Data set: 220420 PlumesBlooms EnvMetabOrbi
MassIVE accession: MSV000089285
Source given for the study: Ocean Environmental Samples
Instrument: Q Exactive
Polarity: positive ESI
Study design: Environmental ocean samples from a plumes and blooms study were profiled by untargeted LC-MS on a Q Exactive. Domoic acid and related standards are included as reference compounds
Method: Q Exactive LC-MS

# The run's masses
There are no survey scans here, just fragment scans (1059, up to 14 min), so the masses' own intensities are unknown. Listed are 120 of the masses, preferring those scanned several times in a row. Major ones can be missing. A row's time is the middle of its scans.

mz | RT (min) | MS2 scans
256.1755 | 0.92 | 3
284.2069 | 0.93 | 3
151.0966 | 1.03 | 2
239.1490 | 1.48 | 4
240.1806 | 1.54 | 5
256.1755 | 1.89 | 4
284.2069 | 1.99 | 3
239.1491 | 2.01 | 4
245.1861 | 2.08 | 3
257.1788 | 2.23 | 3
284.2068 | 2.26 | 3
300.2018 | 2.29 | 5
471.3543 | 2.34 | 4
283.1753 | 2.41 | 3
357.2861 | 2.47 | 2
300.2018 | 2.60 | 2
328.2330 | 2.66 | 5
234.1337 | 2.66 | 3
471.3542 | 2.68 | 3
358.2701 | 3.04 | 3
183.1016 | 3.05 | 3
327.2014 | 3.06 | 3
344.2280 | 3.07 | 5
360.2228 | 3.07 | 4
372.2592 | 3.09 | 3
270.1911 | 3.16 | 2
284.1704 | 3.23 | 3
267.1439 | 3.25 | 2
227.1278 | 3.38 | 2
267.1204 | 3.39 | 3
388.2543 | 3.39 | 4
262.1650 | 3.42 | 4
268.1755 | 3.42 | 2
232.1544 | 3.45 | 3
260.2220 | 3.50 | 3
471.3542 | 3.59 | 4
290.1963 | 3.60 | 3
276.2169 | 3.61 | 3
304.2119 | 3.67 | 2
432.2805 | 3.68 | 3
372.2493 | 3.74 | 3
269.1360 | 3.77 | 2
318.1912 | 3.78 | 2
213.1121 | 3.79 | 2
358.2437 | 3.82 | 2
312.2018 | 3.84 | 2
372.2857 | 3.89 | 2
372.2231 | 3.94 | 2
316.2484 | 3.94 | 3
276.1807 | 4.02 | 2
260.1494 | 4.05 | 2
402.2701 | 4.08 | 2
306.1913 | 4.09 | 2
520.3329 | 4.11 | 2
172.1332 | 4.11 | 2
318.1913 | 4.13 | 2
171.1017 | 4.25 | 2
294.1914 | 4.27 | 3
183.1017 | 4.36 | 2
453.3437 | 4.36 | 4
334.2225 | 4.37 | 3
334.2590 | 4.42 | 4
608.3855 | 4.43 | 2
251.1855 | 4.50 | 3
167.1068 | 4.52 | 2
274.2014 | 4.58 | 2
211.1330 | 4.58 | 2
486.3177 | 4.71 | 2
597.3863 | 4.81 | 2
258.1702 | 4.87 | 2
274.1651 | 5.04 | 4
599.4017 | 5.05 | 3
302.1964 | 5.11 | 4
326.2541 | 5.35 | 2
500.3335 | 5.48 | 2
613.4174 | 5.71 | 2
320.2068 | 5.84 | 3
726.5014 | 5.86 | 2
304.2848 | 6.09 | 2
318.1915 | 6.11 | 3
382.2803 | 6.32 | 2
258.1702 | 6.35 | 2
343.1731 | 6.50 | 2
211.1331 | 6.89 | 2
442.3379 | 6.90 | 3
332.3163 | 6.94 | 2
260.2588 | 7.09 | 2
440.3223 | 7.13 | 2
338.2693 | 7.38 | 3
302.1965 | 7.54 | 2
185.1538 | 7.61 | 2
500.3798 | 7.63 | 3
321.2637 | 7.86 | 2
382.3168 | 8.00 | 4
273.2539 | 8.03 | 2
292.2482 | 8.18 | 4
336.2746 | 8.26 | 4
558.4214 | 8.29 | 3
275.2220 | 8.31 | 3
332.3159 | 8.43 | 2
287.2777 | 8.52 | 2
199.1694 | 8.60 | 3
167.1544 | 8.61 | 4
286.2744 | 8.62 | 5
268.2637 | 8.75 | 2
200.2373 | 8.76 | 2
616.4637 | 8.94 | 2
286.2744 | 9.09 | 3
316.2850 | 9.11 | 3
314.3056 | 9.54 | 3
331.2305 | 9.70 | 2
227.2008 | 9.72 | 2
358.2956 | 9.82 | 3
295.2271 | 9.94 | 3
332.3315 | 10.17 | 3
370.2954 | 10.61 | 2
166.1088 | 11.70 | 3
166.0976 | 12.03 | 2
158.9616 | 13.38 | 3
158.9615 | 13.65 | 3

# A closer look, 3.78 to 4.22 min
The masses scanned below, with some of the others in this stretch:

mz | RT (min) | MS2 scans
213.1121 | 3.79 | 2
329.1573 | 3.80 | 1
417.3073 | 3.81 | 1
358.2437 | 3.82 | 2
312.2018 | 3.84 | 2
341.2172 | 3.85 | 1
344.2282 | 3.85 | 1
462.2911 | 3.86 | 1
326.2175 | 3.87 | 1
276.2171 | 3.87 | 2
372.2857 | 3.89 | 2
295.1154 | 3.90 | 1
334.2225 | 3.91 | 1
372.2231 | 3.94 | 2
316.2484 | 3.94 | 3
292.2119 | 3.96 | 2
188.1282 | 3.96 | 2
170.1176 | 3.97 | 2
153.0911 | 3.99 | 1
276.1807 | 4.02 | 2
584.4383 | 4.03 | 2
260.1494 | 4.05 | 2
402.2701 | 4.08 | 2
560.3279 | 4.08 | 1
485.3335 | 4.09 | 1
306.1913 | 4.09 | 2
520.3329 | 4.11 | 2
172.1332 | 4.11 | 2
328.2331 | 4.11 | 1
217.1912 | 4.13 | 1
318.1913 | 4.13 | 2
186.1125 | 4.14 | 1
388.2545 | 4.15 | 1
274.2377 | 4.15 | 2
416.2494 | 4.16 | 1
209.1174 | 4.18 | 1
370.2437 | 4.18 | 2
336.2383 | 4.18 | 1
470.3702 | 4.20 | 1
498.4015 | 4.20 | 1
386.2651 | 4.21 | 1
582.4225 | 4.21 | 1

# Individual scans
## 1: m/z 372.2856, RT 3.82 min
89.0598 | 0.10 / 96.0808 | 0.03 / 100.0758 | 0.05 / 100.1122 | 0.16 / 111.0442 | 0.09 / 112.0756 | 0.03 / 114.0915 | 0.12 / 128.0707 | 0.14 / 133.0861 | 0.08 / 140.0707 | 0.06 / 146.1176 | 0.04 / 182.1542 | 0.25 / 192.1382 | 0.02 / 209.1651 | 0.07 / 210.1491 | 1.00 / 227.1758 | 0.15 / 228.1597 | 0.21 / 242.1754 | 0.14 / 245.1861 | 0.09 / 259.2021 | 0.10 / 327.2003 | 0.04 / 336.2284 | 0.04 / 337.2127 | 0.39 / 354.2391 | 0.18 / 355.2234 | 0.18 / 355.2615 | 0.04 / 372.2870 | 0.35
Ion formula probably C19H38N3O4+.
Peak assignments: 372.2870 = precursor | 259.2021 = C13H27N2O3+ | 245.1861 = C12H25N2O3+ | 242.1754 = C13H24NO3+ | 228.1597 = C12H22NO3+ | 227.1758 = C12H23N2O2+ | 210.1491 = C12H20NO2+ | 209.1651 = C12H21N2O+ | 182.1542 = C11H20NO+ | 146.1176 = C7H16NO2+ | 140.0707 = C7H10NO2+ | 128.0707 = C6H10NO2+ | 114.0915 = C6H12NO+ | 111.0442 = C6H7O2+ | 100.1122 = C6H14N+ | 100.0758 = C5H10NO+

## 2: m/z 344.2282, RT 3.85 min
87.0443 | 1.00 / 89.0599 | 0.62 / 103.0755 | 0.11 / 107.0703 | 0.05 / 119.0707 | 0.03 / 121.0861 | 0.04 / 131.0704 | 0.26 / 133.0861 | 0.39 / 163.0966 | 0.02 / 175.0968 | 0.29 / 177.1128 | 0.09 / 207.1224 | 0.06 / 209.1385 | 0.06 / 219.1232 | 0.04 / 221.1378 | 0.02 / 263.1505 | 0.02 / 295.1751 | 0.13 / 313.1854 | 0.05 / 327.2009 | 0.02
Ion C14H34NO8+, likely [M+NH4]+ of C14H30O8; structure open.
Possible structures for C14H30O8 [M+NH4]+ (probability): heptaethylene glycol, OCCOCCOCCOCCOCCOCCOCCO: 0.18 | COC(COCCOCCOCCOCCOCCO)OC (in silico): 0.10 | something else: 0.72
Peak assignments: 313.1854 = C13H29O8+ (loss of CH5N) | 295.1751 = C13H27O7+ | 209.1385 = C9H21O5+ | 177.1128 = C8H17O4+ | 175.0968 = C8H15O4+ | 133.0861 = C6H13O3+ | 131.0704 = C6H11O3+ | 121.0861 = C5H13O3+ | 107.0703 = C4H11O3+ | 103.0755 = C5H11O2+ | 89.0599 = C4H9O2+ | 87.0443 = C4H7O2+

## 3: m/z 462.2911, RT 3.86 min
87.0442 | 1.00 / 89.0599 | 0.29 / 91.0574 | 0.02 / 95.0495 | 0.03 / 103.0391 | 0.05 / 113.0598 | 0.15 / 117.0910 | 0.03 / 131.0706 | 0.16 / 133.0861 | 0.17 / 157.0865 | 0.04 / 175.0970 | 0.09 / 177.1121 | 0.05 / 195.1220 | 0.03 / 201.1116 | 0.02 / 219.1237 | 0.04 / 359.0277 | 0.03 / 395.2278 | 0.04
Ion C19H44NO11+, likely [M+NH4]+ of C19H40O11; structure open. Likely class: Organooxygen compounds.
Possible structures for C19H40O11 [M+NH4]+ (probability): COC(O)COCCOCCOCCOCCOCCOCCOCCOCCO: 0.18 | OCCOCCOCCOCCOCCOCCOCCOCCOCCOCO: 0.05 | something else: 0.77
Peak assignments: 395.2278 = C18H35O9+ | 219.1237 = C10H19O5+ | 177.1121 = C8H17O4+ | 175.0970 = C8H15O4+ | 133.0861 = C6H13O3+ | 131.0706 = C6H11O3+ | 113.0598 = C6H9O2+ | 103.0391 = C4H7O3+ | 89.0599 = C4H9O2+ | 87.0442 = C4H7O2+

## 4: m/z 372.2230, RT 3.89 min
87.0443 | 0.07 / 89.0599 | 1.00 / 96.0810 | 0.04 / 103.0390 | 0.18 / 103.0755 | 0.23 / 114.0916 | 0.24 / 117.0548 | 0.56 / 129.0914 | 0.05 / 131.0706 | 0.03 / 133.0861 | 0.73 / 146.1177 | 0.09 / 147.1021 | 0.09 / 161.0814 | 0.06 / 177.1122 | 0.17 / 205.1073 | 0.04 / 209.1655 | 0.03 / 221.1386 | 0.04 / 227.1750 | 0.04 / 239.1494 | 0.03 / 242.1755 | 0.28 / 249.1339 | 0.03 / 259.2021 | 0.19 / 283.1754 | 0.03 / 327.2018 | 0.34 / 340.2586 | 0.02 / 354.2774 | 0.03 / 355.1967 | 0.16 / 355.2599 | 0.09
The ion is C15H34NO9+.
Peak assignments: 355.1967 = C15H31O9+ (loss of NH3) | 327.2018 = C14H31O8+ (loss of CH3NO) | 242.1755 = C13H24NO3+ | 177.1122 = C8H17O4+ | 161.0814 = C7H13O4+ | 147.1021 = C7H15O3+ | 133.0861 = C6H13O3+ | 129.0914 = C7H13O2+ | 117.0548 = C5H9O3+ | 103.0755 = C5H11O2+ | 103.0390 = C4H7O3+ | 89.0599 = C4H9O2+ | 87.0443 = C4H7O2+

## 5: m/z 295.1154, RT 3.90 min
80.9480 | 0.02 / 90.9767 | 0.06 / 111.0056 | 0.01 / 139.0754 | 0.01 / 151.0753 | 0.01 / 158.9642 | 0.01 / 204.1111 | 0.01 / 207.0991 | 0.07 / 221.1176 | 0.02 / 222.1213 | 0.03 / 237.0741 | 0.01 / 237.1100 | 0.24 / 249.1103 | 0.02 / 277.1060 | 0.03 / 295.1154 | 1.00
Ion C13H20NaO6+, likely [M+Na]+ of C13H20O6; structure open.
Peak assignments: 295.1154 = precursor | 277.1060 = C13H18NaO5+ (loss of H2O) | 249.1103 = C12H18NaO4+ (loss of CH2O2) | 237.1100 = C11H18NaO4+ (loss of C2H2O2) | 237.0741 = C10H14NaO5+ (loss of C3H6O) | 221.1176 = C13H17O3+ | 207.0991 = C10H16NaO3+ (loss of C3H4O3) | 151.0753 = C9H11O2+ | 139.0754 = C8H11O2+ | 111.0056 = C3H4NaO3+

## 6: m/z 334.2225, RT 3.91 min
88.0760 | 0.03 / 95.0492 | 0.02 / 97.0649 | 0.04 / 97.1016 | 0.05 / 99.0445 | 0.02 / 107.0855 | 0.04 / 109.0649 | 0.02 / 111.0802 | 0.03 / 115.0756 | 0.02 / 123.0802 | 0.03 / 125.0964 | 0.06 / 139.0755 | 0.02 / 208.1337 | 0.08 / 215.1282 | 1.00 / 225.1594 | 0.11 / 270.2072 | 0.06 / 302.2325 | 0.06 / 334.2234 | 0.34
Ion formula probably C16H32NO6+.
Peak assignments: 334.2234 = precursor | 270.2072 = C15H28NO3+ (loss of CH2O2 + H2O) | 215.1282 = C11H19O4+ | 125.0964 = C8H13O+ | 97.1016 = C7H13+

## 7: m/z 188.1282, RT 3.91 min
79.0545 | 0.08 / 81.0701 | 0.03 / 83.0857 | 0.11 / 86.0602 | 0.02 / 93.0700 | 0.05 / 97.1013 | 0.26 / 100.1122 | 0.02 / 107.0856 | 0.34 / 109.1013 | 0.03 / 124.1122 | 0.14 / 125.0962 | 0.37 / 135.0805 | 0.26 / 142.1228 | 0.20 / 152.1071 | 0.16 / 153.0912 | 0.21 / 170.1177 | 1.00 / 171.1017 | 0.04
Tentatively 9-amino-9-oxononanoic acid, NC(=O)CCCCCCCC(=O)O (C9H17NO3, [M+H]+). Likely class: Fatty Acyls.
Possible structures for C9H17NO3 [M+H]+ (probability): 9-amino-9-oxononanoic acid, NC(=O)CCCCCCCC(=O)O: 0.53 | 8-amino-7-oxononanoic acid, CC(N)C(=O)CCCCCC(=O)O: 0.07 | 8-amino-2-methyl-8-oxooctanoic acid, CC(CCCCCC(N)=O)C(=O)O: 0.05 | something else: 0.35
Peak assignments: 170.1177 = C9H16NO2+ (loss of H2O) | 153.0912 = C9H13O2+ (loss of H2O + NH3) | 152.1071 = C9H14NO+ (loss of 2 H2O) | 142.1228 = C8H16NO+ (loss of CH2O2) | 135.0805 = C9H11O+ (loss of 2 H2O + NH3) | 125.0962 = C8H13O+ (loss of CH5NO2) | 124.1122 = C8H14N+ (loss of CH2O2 + H2O) | 107.0856 = C8H11+ | 97.1013 = C7H13+ (loss of C2H5NO3) | 93.0700 = C7H9+ | 83.0857 = C6H11+ | 79.0545 = C6H7+

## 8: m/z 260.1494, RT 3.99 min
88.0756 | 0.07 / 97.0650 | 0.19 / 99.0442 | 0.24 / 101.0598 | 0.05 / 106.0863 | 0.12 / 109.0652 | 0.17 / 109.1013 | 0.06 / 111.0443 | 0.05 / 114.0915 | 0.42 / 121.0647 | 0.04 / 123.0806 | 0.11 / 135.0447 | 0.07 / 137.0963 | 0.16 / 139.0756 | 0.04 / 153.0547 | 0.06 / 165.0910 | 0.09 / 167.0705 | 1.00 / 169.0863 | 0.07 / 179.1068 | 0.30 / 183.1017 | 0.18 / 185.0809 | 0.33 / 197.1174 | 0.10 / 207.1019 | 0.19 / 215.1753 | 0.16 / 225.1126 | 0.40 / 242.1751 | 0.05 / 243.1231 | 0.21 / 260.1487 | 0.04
The ion is C12H22NO5+.
Peak assignments: 260.1487 = precursor | 243.1231 = C12H19O5+ (loss of NH3) | 225.1126 = C12H17O4+ (loss of H2O + NH3) | 207.1019 = C12H15O3+ (loss of 2 H2O + NH3) | 197.1174 = C11H17O3+ (loss of CH5NO2) | 185.0809 = C9H13O4+ (loss of C3H9NO) | 183.1017 = C10H15O3+ (loss of C2H7NO2) | 179.1068 = C11H15O2+ | 169.0863 = C9H13O3+ (loss of C3H9NO2) | 167.0705 = C9H11O3+ | 165.0910 = C10H13O2+ | 139.0756 = C8H11O2+ | 137.0963 = C9H13O+ | 135.0447 = C8H7O2+ | 123.0806 = C8H11O+ | 121.0647 = C8H9O+ | 111.0443 = C6H7O2+ | 109.1013 = C8H13+ | 109.0652 = C7H9O+ | 101.0598 = C5H9O2+ | 99.0442 = C5H7O2+ | 97.0650 = C6H9O+

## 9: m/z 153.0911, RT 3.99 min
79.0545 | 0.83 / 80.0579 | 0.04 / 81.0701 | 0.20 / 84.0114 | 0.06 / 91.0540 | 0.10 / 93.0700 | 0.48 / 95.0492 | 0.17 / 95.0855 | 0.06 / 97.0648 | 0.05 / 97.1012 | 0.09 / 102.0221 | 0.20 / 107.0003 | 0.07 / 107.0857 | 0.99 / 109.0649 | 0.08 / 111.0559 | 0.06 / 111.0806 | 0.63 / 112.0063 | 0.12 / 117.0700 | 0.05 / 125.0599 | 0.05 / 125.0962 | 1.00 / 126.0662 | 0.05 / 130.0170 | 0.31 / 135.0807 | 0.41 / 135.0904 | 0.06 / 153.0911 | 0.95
The ion is C9H13O2+. Possibly formed in the source.
Peak assignments: 153.0911 = precursor | 135.0807 = C9H11O+ (loss of H2O) | 125.0962 = C8H13O+ (loss of CO) | 125.0599 = C7H9O2+ (loss of C2H4) | 117.0700 = C9H9+ (loss of 2 H2O) | 111.0806 = C7H11O+ (loss of C2H2O) | 109.0649 = C7H9O+ (loss of C2H4O) | 107.0857 = C8H11+ (loss of CH2O2) | 97.1012 = C7H13+ (loss of C2O2) | 97.0648 = C6H9O+ (loss of C3H4O) | 95.0855 = C7H11+ (loss of C2H2O2) | 95.0492 = C6H7O+ (loss of C3H6O) | 93.0700 = C7H9+ (loss of C2H4O2) | 91.0540 = C7H7+ (loss of C2H6O2) | 81.0701 = C6H9+ (loss of C3H4O2) | 79.0545 = C6H7+ (loss of C3H6O2)

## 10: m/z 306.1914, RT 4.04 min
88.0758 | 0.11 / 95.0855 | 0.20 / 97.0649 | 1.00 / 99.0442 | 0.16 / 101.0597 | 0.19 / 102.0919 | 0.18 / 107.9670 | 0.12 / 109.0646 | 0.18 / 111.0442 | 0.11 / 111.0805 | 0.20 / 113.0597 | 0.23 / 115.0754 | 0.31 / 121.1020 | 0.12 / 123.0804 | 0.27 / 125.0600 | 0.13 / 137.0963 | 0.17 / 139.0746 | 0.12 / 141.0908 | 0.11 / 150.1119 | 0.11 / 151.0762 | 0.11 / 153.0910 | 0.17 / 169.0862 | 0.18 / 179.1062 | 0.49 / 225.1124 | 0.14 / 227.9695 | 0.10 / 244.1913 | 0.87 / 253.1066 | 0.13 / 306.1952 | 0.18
Ion formula probably C14H28NO6+.
Peak assignments: 306.1952 = precursor | 244.1913 = C13H26NO3+ (loss of CH2O3) | 225.1124 = C12H17O4+ | 179.1062 = C11H15O2+ | 153.0910 = C9H13O2+ | 151.0762 = C9H11O2+ | 150.1119 = C6H16NO3+ | 141.0908 = C8H13O2+ | 139.0746 = C8H11O2+ | 137.0963 = C9H13O+ | 125.0600 = C7H9O2+ | 123.0804 = C8H11O+ | 121.1020 = C9H13+ | 115.0754 = C6H11O2+ | 113.0597 = C6H9O2+ | 111.0805 = C7H11O+ | 111.0442 = C6H7O2+ | 109.0646 = C7H9O+ | 102.0919 = C5H12NO+ | 101.0597 = C5H9O2+ | 99.0442 = C5H7O2+ | 97.0649 = C6H9O+ | 95.0855 = C7H11+ | 88.0758 = C4H10NO+

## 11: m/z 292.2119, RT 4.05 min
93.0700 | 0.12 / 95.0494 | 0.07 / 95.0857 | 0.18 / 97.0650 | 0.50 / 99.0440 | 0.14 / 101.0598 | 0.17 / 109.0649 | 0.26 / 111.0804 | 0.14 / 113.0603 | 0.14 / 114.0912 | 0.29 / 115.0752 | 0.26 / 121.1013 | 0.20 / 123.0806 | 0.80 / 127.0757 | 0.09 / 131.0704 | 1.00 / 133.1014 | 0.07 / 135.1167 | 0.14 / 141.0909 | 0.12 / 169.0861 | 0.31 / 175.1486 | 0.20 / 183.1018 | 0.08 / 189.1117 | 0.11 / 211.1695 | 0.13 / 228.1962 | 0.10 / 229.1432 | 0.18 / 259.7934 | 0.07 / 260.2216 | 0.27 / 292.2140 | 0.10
Ion formula probably C14H30NO5+.
Peak assignments: 292.2140 = precursor | 229.1432 = C12H21O4+ | 228.1962 = C13H26NO2+ (loss of CH2O2 + H2O) | 211.1695 = C13H23O2+ | 189.1117 = C9H17O4+ | 175.1486 = C13H19+ | 141.0909 = C8H13O2+ | 135.1167 = C10H15+ | 133.1014 = C10H13+ | 131.0704 = C6H11O3+ | 127.0757 = C7H11O2+ | 123.0806 = C8H11O+ | 121.1013 = C9H13+ | 115.0752 = C6H11O2+ | 113.0603 = C6H9O2+ | 111.0804 = C7H11O+ | 109.0649 = C7H9O+ | 101.0598 = C5H9O2+ | 99.0440 = C5H7O2+ | 97.0650 = C6H9O+ | 95.0857 = C7H11+ | 95.0494 = C6H7O+ | 93.0700 = C7H9+

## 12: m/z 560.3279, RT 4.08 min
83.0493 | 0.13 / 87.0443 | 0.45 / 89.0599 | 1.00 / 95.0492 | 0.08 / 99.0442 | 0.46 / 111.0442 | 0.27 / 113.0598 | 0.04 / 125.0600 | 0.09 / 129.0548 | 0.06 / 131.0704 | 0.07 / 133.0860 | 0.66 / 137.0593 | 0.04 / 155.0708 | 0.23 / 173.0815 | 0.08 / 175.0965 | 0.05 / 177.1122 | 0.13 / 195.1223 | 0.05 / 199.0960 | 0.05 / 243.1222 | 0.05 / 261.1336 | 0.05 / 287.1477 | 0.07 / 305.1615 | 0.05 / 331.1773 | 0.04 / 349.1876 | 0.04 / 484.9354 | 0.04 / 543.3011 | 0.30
Ion C24H50NO13+, likely [M+NH4]+ of C24H46O13; structure open.
Peak assignments: 543.3011 = C24H47O13+ (loss of NH3) | 261.1336 = C12H21O6+ | 243.1222 = C12H19O5+ | 199.0960 = C10H15O4+ | 195.1223 = C8H19O5+ | 177.1122 = C8H17O4+ | 175.0965 = C8H15O4+ | 173.0815 = C8H13O4+ | 155.0708 = C8H11O3+ | 133.0860 = C6H13O3+ | 131.0704 = C6H11O3+ | 129.0548 = C6H9O3+ | 125.0600 = C7H9O2+ | 113.0598 = C6H9O2+ | 111.0442 = C6H7O2+ | 99.0442 = C5H7O2+ | 95.0492 = C6H7O+ | 89.0599 = C4H9O2+ | 87.0443 = C4H7O2+ | 83.0493 = C5H7O+

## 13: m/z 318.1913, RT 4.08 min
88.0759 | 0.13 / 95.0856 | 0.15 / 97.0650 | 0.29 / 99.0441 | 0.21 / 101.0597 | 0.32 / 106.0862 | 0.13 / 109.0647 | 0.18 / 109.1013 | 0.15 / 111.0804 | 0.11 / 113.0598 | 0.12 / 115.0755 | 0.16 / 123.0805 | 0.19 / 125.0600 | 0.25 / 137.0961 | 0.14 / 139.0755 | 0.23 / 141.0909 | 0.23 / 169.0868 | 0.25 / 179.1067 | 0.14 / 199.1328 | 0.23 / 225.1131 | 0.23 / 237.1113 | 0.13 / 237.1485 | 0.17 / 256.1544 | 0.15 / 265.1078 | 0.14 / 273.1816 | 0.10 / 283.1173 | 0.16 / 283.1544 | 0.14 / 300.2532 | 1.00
Ion formula probably C15H28NO6+.
Peak assignments: 283.1544 = C15H23O5+ (loss of H2O + NH3) | 256.1544 = C13H22NO4+ (loss of C2H6O2) | 237.1485 = C14H21O3+ | 225.1131 = C12H17O4+ | 199.1328 = C11H19O3+ | 169.0868 = C9H13O3+ | 141.0909 = C8H13O2+ | 139.0755 = C8H11O2+ | 137.0961 = C9H13O+ | 125.0600 = C7H9O2+ | 123.0805 = C8H11O+ | 115.0755 = C6H11O2+ | 113.0598 = C6H9O2+ | 111.0804 = C7H11O+ | 109.1013 = C8H13+ | 109.0647 = C7H9O+ | 101.0597 = C5H9O2+ | 99.0441 = C5H7O2+ | 97.0650 = C6H9O+ | 95.0856 = C7H11+

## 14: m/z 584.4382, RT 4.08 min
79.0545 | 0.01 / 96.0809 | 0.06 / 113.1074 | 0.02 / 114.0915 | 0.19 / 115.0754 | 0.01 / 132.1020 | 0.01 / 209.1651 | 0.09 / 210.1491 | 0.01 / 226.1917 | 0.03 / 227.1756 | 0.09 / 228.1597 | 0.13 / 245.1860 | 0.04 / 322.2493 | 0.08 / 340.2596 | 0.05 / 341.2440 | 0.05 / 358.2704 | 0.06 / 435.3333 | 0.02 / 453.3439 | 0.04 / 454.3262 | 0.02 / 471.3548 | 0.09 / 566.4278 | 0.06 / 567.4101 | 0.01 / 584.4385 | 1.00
Likely NCCCCCC(=O)NCCCCCC(=O)NCCCCCC(=O)NCCCCCC(=O)NCCCCCC(=O)O (C30H57N5O6, [M+H]+).
Possible structures for C30H57N5O6 [M+H]+ (probability): NCCCCCC(=O)NCCCCCC(=O)NCCCCCC(=O)NCCCCCC(=O)NCCCCCC(=O)O: 0.80 | something else: 0.20
Peak assignments: 584.4385 = precursor | 566.4278 = C30H56N5O5+ (loss of H2O) | 471.3548 = C24H47N4O5+ (piece *NCCCCCC(=O)NCCCCCC(=O)NCCCCCC(=O)NCCCCCC(=O)O) | 453.3439 = C24H45N4O4+ (piece *C(=O)CCCCCNC(=O)CCCCCNC(=O)CCCCCNC(=O)CCCCCN) | 435.3333 = C24H43N4O3+ | 358.2704 = C18H36N3O4+ (piece *NCCCCCC(=O)NCCCCCC(=O)NCCCCCC(=O)O) | 341.2440 = C18H33N2O4+ (piece *CCCCCC(=O)NCCCCCC(=O)NCCCCCC(=O)O) | 340.2596 = C18H34N3O3+ (piece *C(=O)CCCCCNC(=O)CCCCCNC(=O)CCCCCN) | 322.2493 = C18H32N3O2+ | 245.1860 = C12H25N2O3+ (piece *NCCCCCC(=O)NCCCCCC(=O)O) | 228.1597 = C12H22NO3+ (piece *CCCCCC(=O)NCCCCCC(=O)O) | 227.1756 = C12H23N2O2+ (piece *C(=O)CCCCCNC(=O)CCCCCN) | 226.1917 = C12H24N3O+ | 209.1651 = C12H21N2O+ | 132.1020 = C6H14NO2+ (piece *NCCCCCC(=O)O) | 114.0915 = C6H12NO+ (piece *C(=O)CCCCCN) | 113.1074 = C6H13N2+ | 96.0809 = C6H10N+

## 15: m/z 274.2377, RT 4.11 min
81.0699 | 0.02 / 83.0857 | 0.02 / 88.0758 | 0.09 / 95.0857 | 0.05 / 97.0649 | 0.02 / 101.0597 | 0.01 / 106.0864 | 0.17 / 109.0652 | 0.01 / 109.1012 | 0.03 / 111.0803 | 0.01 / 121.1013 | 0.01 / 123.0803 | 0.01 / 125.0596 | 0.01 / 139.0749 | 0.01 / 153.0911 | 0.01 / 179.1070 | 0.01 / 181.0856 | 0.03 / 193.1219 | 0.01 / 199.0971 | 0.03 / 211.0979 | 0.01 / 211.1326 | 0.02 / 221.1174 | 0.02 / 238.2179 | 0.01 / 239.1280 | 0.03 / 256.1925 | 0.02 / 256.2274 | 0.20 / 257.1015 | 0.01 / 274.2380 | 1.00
The ion is C15H32NO3+.
Peak assignments: 274.2380 = precursor | 256.2274 = C15H30NO2+ (loss of H2O) | 238.2179 = C15H28NO+ (loss of 2 H2O) | 139.0749 = C8H11O2+ | 125.0596 = C7H9O2+ | 123.0803 = C8H11O+ | 111.0803 = C7H11O+ | 109.1012 = C8H13+ | 109.0652 = C7H9O+ | 106.0864 = C4H12NO2+ | 97.0649 = C6H9O+ | 95.0857 = C7H11+ | 88.0758 = C4H10NO+ | 83.0857 = C6H11+ | 81.0699 = C6H9+

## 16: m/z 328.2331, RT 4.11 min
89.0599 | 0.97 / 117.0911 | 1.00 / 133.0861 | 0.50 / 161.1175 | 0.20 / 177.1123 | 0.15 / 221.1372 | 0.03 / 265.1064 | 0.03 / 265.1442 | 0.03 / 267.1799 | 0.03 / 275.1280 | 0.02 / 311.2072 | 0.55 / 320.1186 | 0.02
Likely CCOCCOCCOCCOCCOCCOCCO (C14H30O7, [M+NH4]+).
Possible structures for C14H30O7 [M+NH4]+ (probability): CCOCCOCCOCCOCCOCCOCCO: 0.73 | something else: 0.27
Peak assignments: 311.2072 = C14H31O7+ (loss of NH3) | 177.1123 = C8H17O4+ | 161.1175 = C8H17O3+ (piece *CCOCCOCCOCC) | 133.0861 = C6H13O3+ | 117.0911 = C6H13O2+ (piece *CCOCCOCC) | 89.0599 = C4H9O2+

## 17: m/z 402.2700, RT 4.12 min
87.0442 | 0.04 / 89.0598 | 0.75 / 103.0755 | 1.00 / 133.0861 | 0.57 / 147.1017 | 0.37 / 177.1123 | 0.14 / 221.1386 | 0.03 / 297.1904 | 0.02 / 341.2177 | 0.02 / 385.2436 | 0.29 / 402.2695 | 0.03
Likely COCCOCCOCCOCCOCCOCCOCCOCCO (C17H36O9, [M+NH4]+).
Possible structures for C17H36O9 [M+NH4]+ (probability): COCCOCCOCCOCCOCCOCCOCCOCCO: 0.77 | something else: 0.23
Peak assignments: 402.2695 = precursor | 385.2436 = C17H37O9+ (loss of NH3) | 177.1123 = C8H17O4+ | 147.1017 = C7H15O3+ (piece *CCOCCOCCOC) | 133.0861 = C6H13O3+ | 103.0755 = C5H11O2+ (piece *CCOCCOC) | 89.0598 = C4H9O2+

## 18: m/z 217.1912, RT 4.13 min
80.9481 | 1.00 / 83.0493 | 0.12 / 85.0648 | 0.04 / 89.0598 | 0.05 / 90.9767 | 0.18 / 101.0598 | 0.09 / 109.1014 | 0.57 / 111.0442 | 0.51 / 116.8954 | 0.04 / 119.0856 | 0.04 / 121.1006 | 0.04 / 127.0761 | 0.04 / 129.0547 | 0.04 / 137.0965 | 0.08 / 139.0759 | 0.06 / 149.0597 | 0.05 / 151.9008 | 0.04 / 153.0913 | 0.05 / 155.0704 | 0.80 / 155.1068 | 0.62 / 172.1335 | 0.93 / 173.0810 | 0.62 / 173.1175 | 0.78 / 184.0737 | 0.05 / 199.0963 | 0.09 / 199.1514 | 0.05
Possibly a dimer of the ion at 109.1014. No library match. No formula scored well. Precursor loses C2H7N to 172.1335. By mass alone: 172.1335 C9H18NO2+, 109.1014 C8H13+, 101.0598 C5H9O2+.

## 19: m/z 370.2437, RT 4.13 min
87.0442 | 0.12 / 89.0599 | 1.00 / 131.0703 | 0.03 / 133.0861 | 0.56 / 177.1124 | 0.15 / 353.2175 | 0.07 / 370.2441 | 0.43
Ion C16H36NO8+, likely [M+NH4]+ of C16H32O8; structure open.
Possible structures (probability): 1,4,7,10,13,16,19,22-octaoxacyclotetracosane, C1COCCOCCOCCOCCOCCOCCOCCO1 as [M+NH4]+: 0.35 | NCCOCCOCCOCCOCCOCCOCCOCCO as [M+H]+: 0.04 | something else: 0.61
Peak assignments: 370.2441 = precursor | 353.2175 = C16H33O8+ (loss of NH3) | 177.1124 = C8H17O4+ | 133.0861 = C6H13O3+ | 89.0599 = C4H9O2+ | 87.0442 = C4H7O2+

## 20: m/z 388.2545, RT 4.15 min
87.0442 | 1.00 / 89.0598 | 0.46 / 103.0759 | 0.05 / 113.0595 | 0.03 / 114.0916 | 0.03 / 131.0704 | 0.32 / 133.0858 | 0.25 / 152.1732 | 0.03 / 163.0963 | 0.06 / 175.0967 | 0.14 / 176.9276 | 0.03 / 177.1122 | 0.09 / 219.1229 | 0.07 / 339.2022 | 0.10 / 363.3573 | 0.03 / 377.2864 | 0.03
Tentatively COC(COCCOCCOCCOCCOCCOCCO)OC or a related isomer (C16H34O9, [M+NH4]+).
Peak assignments: 339.2022 = C15H31O8+ | 177.1122 = C8H17O4+ | 175.0967 = C8H15O4+ | 163.0963 = C7H15O4+ | 133.0858 = C6H13O3+ | 131.0704 = C6H11O3+ | 103.0759 = C5H11O2+ | 89.0598 = C4H9O2+ | 87.0442 = C4H7O2+

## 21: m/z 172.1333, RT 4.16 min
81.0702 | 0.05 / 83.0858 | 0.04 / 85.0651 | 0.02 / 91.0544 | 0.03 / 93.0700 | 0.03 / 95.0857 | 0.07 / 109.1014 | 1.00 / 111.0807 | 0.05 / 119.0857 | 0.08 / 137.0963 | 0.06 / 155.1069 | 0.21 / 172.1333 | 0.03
The ion is C9H18NO2+.
Peak assignments: 172.1333 = precursor | 155.1069 = C9H15O2+ (loss of NH3) | 137.0963 = C9H13O+ (loss of H2O + NH3) | 119.0857 = C9H11+ (loss of 2 H2O + NH3) | 111.0807 = C7H11O+ (loss of C2H7NO) | 109.1014 = C8H13+ (loss of CH5NO2) | 95.0857 = C7H11+ (loss of C2H7NO2) | 83.0858 = C6H11+ (loss of C3H7NO2) | 81.0702 = C6H9+ (loss of C3H9NO2)

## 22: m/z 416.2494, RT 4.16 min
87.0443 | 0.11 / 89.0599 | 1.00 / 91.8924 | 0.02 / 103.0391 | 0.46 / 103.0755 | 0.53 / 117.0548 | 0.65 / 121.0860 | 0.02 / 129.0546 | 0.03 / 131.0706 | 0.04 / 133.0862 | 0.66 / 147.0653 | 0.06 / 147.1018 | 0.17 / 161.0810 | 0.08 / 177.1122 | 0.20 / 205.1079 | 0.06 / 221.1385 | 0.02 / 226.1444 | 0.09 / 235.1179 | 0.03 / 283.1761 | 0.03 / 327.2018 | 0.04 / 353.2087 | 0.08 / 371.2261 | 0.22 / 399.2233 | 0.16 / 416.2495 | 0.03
Ion C17H38NO10+, likely [M+NH4]+ of C17H34O10; structure open.
Peak assignments: 416.2495 = precursor | 399.2233 = C17H35O10+ (loss of NH3) | 226.1444 = C12H20NO3+ | 205.1079 = C9H17O5+ | 177.1122 = C8H17O4+ | 161.0810 = C7H13O4+ | 147.1018 = C7H15O3+ | 147.0653 = C6H11O4+ | 133.0862 = C6H13O3+ | 131.0706 = C6H11O3+ | 117.0548 = C5H9O3+ | 103.0755 = C5H11O2+ | 103.0391 = C4H7O3+ | 89.0599 = C4H9O2+ | 87.0443 = C4H7O2+

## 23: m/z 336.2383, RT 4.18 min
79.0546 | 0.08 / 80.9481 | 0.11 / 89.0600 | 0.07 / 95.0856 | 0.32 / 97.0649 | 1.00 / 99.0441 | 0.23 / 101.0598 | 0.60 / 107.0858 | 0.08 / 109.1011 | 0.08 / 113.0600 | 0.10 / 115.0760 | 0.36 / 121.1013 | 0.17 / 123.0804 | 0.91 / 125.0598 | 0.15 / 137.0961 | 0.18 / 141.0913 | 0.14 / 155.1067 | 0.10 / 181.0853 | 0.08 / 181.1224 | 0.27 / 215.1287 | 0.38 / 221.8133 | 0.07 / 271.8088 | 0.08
Ion C16H34NO6+, likely [M+NH4]+ of C16H30O6; structure open.
Peak assignments: 181.1224 = C11H17O2+ | 181.0853 = C10H13O3+ | 155.1067 = C9H15O2+ | 141.0913 = C8H13O2+ | 137.0961 = C9H13O+ | 125.0598 = C7H9O2+ | 123.0804 = C8H11O+ | 121.1013 = C9H13+ | 115.0760 = C6H11O2+ | 113.0600 = C6H9O2+ | 109.1011 = C8H13+ | 107.0858 = C8H11+ | 101.0598 = C5H9O2+ | 99.0441 = C5H7O2+ | 97.0649 = C6H9O+ | 95.0856 = C7H11+ | 89.0600 = C4H9O2+ | 79.0546 = C6H7+

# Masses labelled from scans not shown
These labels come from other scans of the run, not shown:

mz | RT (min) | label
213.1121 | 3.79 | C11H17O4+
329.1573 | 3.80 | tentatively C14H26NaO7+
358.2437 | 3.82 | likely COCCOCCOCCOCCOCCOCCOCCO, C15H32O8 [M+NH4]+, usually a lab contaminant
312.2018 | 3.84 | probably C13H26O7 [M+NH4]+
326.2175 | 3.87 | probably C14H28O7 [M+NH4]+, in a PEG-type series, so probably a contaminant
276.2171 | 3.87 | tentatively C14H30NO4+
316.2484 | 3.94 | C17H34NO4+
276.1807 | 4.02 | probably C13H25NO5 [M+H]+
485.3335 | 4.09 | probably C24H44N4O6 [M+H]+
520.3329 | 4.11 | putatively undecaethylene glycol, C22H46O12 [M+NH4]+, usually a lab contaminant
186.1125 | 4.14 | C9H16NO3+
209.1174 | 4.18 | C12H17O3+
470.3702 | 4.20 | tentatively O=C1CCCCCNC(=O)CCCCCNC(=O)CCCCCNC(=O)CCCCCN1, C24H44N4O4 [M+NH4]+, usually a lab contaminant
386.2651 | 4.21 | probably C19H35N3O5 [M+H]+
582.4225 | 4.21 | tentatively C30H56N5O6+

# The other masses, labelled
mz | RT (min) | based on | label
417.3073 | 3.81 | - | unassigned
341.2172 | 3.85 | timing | probably [M+H]+ of the molecule that gives 358.2437 (likely COCCOCCOCCOCCOCCOCCOCCO), usually a lab contaminant
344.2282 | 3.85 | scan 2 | probably C14H30O8 [M+NH4]+
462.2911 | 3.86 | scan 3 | probably C19H40O11 [M+NH4]+
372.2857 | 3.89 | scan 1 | tentatively C19H38N3O4+
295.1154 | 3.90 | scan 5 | probably C13H20O6 [M+Na]+
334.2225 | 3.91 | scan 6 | tentatively C16H32NO6+
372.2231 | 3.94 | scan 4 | C15H34NO9+, in a PEG-type series, so probably a contaminant
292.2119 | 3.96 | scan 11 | tentatively C14H30NO5+
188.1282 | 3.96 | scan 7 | tentatively 9-amino-9-oxononanoic acid, C9H17NO3 [M+H]+
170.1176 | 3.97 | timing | probably [M+H-H2O]+ of the molecule that gives 188.1282 (tentatively 9-amino-9-oxononanoic acid)
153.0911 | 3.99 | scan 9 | C9H13O2+
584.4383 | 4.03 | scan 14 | likely NCCCCCC(=O)NCCCCCC(=O)NCCCCCC(=O)NCCCCCC(=O)NCCCCCC(=O)O, C30H57N5O6 [M+H]+, usually a lab contaminant
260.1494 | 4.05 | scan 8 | C12H22NO5+
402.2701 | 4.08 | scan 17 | likely COCCOCCOCCOCCOCCOCCOCCOCCO, C17H36O9 [M+NH4]+, usually a lab contaminant
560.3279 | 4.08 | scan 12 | probably C24H46O13 [M+NH4]+
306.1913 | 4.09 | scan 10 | tentatively C14H28NO6+
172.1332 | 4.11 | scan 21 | C9H18NO2+
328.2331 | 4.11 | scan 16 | likely CCOCCOCCOCCOCCOCCOCCO, C14H30O7 [M+NH4]+, usually a lab contaminant
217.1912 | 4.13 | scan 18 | unassigned
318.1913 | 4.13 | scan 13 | tentatively C15H28NO6+
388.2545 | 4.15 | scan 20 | tentatively COC(COCCOCCOCCOCCOCCOCCO)OC or an isomer, C16H34O9 [M+NH4]+, usually a lab contaminant
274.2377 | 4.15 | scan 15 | C15H32NO3+
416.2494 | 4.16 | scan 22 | probably C17H34O10 [M+NH4]+, in a PEG-type series, so probably a contaminant
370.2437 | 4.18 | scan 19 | probably C16H32O8 [M+NH4]+, in a PEG-type series, so probably a contaminant
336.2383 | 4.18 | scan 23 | probably C16H30O6 [M+NH4]+
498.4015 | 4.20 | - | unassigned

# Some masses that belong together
- At 3.82 min, 2 masses probably come from one molecule, likely COCCOCCOCCOCCOCCOCCOCCO (C15H32O8), usually a lab contaminant: 358.2437 [M+NH4]+ and 341.2172 [M+H]+.
- At 3.96 min, 2 masses probably come from one molecule, tentatively 9-amino-9-oxononanoic acid (C9H17NO3): 188.1282 [M+H]+ and 170.1176 [M+H-H2O]+.